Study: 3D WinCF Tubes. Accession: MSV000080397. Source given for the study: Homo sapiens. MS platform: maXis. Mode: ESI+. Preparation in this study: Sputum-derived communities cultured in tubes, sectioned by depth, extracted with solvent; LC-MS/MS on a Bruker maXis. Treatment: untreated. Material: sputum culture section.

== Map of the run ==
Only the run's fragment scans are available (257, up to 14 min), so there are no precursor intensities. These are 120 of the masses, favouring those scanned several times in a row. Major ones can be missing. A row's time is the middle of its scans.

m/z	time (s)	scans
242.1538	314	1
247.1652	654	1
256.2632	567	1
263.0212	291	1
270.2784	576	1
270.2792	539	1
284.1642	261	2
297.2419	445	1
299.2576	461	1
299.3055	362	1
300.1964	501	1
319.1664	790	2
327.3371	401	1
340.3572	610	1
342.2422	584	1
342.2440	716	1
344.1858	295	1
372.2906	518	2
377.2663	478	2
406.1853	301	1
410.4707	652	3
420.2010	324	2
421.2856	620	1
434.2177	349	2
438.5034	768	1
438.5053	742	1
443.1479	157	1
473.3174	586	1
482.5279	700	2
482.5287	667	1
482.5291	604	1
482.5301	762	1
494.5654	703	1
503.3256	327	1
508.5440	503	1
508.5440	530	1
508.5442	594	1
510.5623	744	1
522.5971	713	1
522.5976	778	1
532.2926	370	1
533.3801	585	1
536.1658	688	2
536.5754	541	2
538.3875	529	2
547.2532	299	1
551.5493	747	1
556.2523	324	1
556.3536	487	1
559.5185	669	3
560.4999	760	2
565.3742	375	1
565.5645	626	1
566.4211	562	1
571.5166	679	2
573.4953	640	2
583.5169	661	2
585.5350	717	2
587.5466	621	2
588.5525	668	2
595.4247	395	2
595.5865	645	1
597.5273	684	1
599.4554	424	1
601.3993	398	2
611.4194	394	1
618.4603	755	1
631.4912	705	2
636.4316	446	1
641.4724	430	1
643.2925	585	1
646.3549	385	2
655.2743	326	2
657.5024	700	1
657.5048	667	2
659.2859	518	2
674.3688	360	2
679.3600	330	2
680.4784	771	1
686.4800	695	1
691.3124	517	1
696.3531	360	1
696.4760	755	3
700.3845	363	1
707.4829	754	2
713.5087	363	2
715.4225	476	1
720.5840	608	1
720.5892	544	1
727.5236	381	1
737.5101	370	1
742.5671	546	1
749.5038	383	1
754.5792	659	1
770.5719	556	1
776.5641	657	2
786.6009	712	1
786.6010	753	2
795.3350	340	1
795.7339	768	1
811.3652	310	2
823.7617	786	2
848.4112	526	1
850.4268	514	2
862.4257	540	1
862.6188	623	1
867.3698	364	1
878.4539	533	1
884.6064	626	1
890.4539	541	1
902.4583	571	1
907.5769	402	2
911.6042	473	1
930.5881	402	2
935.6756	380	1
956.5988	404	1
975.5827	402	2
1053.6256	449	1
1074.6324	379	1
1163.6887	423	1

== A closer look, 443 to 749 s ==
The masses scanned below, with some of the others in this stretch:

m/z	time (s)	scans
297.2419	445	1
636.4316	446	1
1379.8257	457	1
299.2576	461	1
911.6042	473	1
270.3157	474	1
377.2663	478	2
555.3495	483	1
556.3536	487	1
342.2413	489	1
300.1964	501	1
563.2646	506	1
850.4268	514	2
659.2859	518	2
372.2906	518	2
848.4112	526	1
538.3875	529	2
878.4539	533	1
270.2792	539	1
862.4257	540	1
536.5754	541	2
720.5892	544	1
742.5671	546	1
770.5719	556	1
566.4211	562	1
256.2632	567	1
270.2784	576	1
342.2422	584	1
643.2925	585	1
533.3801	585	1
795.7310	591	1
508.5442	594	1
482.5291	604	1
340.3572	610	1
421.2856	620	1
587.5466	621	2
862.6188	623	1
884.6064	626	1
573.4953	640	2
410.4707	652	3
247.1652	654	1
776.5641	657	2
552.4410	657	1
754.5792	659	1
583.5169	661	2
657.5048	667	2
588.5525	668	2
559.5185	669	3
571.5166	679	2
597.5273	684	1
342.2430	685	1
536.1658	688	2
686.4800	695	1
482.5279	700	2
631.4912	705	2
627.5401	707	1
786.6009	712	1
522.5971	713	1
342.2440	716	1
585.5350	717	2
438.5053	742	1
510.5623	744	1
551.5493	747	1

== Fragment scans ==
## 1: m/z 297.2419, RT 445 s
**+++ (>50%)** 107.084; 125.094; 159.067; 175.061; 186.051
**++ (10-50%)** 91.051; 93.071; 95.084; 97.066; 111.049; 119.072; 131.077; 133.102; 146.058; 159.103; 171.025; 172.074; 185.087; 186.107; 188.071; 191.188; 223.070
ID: Unknown.

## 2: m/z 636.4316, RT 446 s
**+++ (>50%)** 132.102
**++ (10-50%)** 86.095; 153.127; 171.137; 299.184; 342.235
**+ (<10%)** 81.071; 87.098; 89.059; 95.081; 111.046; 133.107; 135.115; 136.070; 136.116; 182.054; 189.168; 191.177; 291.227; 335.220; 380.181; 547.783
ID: Small ions: 89.059 C4H9O2+, 86.095 C5H12N+, 81.071 C6H9+.

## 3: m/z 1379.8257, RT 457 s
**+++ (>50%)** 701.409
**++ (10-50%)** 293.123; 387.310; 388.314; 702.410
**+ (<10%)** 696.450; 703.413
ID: The ion is C68H124NaO26+. Another ion of the same compound would help confirm this. Some main peaks are unassigned, so the spectrum may be mixed.

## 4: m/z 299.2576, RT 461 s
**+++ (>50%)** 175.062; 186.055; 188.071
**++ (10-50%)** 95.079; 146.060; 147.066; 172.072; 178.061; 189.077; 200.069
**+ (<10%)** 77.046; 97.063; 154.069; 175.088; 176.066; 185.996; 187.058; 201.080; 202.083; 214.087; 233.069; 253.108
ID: No confident match or formula.

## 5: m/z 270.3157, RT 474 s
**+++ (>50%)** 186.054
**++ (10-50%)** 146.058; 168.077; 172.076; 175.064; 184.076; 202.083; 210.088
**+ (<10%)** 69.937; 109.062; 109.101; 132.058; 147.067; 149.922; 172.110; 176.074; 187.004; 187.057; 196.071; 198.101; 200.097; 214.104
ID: Best ion formula, uncertain: C18H40N+. Some main peaks are unassigned, so the spectrum may be mixed.

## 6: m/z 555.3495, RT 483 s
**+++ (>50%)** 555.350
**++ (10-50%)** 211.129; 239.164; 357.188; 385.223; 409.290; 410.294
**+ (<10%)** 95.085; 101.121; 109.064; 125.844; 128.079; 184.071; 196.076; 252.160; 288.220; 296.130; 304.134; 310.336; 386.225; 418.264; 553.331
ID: The ion is C28H52NaO9+. A better scan would help confirm this.

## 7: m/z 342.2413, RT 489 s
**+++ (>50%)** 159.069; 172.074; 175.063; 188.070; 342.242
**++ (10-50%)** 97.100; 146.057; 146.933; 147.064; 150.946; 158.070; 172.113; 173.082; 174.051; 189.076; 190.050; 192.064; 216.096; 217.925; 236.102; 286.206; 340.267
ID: The ion is C22H32NO2+.

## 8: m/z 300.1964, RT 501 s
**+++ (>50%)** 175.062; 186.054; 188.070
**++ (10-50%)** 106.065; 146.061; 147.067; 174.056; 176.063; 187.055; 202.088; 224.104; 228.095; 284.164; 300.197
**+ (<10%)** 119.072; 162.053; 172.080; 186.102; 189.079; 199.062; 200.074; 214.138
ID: C19H26NO2+; most likely C19H25NO2 as [M+H]+. No structure assigned.
Ranked candidates for C19H25NO2 [M+H]+:
- 1-hydroxy-3-methyl-2-[(E)-non-2-enyl]quinolin-4-one, CCCCCCC=CCc1c(C)c(=O)c2ccccc2n1O, p=0.10
- none of these, p=0.90
Assigned peaks:
- 300.197: C19H26NO2+ (precursor)
- 284.164: C18H22NO2+
- 188.070: C11H10NO2+
- 186.054: C11H8NO2+
- 174.056: C10H8NO2+
- 106.065: C7H8N+

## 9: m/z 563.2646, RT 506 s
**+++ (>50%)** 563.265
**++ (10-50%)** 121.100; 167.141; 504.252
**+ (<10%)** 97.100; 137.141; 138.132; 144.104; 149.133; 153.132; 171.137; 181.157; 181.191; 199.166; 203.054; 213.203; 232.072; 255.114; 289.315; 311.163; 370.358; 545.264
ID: Small ions: 149.133 C11H17+, 97.100 C7H13+. Ranked ion formulas (unconfirmed): C33H39O8+ 0.22.

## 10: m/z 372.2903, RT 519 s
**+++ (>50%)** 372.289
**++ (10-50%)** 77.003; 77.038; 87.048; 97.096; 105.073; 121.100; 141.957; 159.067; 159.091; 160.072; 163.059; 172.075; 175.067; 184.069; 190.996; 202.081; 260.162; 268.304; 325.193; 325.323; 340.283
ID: Best ion formula, uncertain: C24H38NO2+.

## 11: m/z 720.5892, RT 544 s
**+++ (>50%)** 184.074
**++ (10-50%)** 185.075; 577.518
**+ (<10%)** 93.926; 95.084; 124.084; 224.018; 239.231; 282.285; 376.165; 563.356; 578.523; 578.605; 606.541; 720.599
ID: C40H83NO7P+; most likely C40H82NO7P as [M+H]+. No structure assigned.
Assigned peaks:
- 577.518: C37H69O4+

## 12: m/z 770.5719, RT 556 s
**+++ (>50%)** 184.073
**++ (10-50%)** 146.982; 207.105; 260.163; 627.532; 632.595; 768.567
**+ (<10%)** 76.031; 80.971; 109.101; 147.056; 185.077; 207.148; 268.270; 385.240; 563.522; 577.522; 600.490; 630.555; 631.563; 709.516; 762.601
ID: C43H81NO8P+; most likely C43H80NO8P as [M+H]+. No structure assigned.
Assigned peaks:
- 709.516: C41H74O7P+
- 632.595: C41H78NO3+
- 631.563: C41H75O4+
- 630.555: C37H77NO4P+
- 627.532: C41H71O4+
- 260.163: C16H22NO2+
- 184.073: C5H15NO4P+
- 109.101: C8H13+

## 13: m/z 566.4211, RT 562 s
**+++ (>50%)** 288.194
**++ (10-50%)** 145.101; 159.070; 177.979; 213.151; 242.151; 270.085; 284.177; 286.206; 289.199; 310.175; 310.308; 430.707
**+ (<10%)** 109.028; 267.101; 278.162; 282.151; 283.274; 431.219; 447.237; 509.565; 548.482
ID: Best ion formula, uncertain: C29H61NO7P+. A better scan would help confirm this.
Assigned peaks:
- 310.308: C20H40NO+
- 310.175: C13H29NO5P+
- 288.194: C18H26NO2+
- 145.101: C11H13+
- 109.028: C6H5O2+

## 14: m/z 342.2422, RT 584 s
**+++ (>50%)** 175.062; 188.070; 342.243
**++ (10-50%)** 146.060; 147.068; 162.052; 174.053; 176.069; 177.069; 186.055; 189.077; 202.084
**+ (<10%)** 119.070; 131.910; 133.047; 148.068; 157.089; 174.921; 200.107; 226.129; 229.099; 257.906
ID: Best ion formula, uncertain: C22H32NO2+.
Assigned peaks:
- 342.243: C22H32NO2+ (precursor)
- 202.084: C12H12NO2+
- 200.107: C13H14NO+
- 188.070: C11H10NO2+
- 186.055: C11H8NO2+
- 174.053: C10H8NO2+
- 146.060: C9H8NO+

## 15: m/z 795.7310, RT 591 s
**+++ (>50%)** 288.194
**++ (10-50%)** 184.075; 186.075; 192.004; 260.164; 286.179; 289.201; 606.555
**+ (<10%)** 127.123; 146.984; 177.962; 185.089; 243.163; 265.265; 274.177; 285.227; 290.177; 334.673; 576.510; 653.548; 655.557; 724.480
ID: Small ions: 127.123 C7H15N2+.

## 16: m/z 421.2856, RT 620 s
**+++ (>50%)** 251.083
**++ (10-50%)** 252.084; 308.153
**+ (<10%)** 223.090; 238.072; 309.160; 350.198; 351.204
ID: C27H37N2O2+; most likely C27H36N2O2 as [M+H]+. No structure assigned.
Ranked candidates for C27H36N2O2 [M+H]+:
- CCCCCCCCNc1ccc(NCCCCC)c2c1C(=O)c1ccccc1C2=O (in silico), p=0.12
- 1-(2-ethylhexylamino)-4-(pentylamino)anthracene-9,10-dione, CCCCCNc1ccc(NCC(CC)CCCC)c2c1C(=O)c1ccccc1C2=O, p=0.09
- none of these, p=0.79
Assigned peaks:
- 351.204: C22H27N2O2+
- 309.160: C19H21N2O2+
- 251.083: C15H11N2O2+

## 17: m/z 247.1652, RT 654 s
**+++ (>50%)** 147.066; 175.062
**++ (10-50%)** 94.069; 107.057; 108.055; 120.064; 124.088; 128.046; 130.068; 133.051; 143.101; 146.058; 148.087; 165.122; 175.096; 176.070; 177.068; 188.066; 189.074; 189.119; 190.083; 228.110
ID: Best ion formula, uncertain: C12H19N6+. A better scan would help confirm this. Some main peaks are unassigned, so the spectrum may be mixed.

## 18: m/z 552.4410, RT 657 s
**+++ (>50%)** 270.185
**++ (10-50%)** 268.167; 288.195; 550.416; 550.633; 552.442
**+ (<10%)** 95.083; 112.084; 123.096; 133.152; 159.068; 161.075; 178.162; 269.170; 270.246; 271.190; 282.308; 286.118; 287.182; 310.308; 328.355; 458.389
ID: Best ion formula, uncertain: C36H58NO3+.
Assigned peaks:
- 552.442: C36H58NO3+ (precursor)
- 328.355: C21H46NO+
- 310.308: C20H40NO+
- 288.195: C18H26NO2+
- 270.185: C18H24NO+
- 268.167: C18H22NO+

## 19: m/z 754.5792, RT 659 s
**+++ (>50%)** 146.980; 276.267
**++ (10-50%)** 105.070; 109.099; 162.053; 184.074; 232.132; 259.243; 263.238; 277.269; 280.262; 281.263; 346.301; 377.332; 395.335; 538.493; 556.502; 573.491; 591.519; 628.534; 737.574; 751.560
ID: Best ion formula, uncertain: C43H80NO9+.
Assigned peaks:
- 591.519: C34H71O7+
- 280.262: C18H34NO+
- 276.267: C19H34N+
- 263.238: C18H31O+
- 259.243: C19H31+
- 232.132: C14H18NO2+
- 105.070: C8H9+

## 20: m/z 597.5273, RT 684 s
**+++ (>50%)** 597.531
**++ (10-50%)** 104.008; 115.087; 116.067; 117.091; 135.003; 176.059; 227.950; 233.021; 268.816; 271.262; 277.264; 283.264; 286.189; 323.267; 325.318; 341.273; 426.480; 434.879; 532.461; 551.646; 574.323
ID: Small ions: 115.087 C5H11N2O+.

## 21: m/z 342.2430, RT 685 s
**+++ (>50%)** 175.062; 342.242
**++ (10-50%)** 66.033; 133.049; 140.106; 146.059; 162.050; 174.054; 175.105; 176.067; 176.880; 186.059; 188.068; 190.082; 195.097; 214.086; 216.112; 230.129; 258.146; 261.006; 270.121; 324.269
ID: Best ion formula, uncertain: C22H32NO2+.

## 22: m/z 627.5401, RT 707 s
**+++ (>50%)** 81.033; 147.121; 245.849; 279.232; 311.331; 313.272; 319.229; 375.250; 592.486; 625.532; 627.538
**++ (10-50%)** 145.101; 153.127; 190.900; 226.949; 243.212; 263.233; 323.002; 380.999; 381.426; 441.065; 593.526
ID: Best ion formula, uncertain: C37H72NO6+. The selected precursor is its M+1 isotope peak.

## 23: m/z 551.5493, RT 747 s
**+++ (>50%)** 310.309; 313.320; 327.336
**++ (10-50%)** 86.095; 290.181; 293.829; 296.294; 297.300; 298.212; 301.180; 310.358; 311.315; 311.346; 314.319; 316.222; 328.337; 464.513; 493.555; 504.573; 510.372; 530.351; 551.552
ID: Small ions: 86.095 C5H12N+. Ranked ion formulas (unconfirmed): C35H71N2O2+ 0.16.

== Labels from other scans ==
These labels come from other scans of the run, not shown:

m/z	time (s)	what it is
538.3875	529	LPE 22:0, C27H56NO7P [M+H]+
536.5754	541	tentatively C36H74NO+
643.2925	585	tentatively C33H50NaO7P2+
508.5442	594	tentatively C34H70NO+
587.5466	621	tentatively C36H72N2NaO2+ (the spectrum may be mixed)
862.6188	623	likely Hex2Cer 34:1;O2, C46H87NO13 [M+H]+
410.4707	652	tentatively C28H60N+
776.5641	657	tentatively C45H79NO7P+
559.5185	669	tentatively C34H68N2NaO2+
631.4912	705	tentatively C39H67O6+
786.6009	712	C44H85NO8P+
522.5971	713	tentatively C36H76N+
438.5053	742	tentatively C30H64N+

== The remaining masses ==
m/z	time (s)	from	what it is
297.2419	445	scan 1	no label
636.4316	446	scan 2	no label
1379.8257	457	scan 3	probably C68H124NaO26+ (the spectrum may be mixed)
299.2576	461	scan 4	no label
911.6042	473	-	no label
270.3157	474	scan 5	tentatively C18H40N+ (the spectrum may be mixed)
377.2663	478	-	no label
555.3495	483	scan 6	probably C28H52NaO9+
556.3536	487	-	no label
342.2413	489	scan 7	probably C22H32NO2+
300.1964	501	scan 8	probably C19H25NO2 [M+H]+
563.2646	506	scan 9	no label
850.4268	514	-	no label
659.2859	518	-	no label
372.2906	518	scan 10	tentatively C24H38NO2+
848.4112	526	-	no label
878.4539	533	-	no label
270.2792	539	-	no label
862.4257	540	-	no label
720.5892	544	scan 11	probably C40H82NO7P [M+H]+
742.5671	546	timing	probably [M+Na]+ of the molecule that gives 720.5892 (C40H82NO7P)
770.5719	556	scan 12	probably C43H80NO8P [M+H]+
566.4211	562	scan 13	tentatively C29H61NO7P+
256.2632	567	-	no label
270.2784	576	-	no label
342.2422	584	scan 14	tentatively C22H32NO2+
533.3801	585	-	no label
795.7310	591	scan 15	no label
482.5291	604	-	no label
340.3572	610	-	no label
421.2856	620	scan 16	probably C27H36N2O2 [M+H]+
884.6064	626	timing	probably [M+Na]+ of the molecule that gives 862.6188 (likely Hex2Cer 34:1;O2)
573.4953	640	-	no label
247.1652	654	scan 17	tentatively C12H19N6+ (the spectrum may be mixed)
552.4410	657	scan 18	tentatively C36H58NO3+
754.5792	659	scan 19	tentatively C43H80NO9+
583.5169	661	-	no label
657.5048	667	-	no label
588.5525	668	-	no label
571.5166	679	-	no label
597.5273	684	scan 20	no label
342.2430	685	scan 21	tentatively C22H32NO2+
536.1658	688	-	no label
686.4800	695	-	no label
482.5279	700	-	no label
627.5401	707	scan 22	perhaps an isotope peak of C37H72NO6+
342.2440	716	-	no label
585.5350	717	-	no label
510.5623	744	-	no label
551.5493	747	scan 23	no label

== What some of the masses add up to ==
- At 544 s, 2 masses probably come from one molecule, C40H82NO7P: 720.5892 [M+H]+ and 742.5671 [M+Na]+.
- At 623 s, 2 masses probably come from one molecule, likely Hex2Cer 34:1;O2 (C46H87NO13): 862.6188 [M+H]+ and 884.6064 [M+Na]+.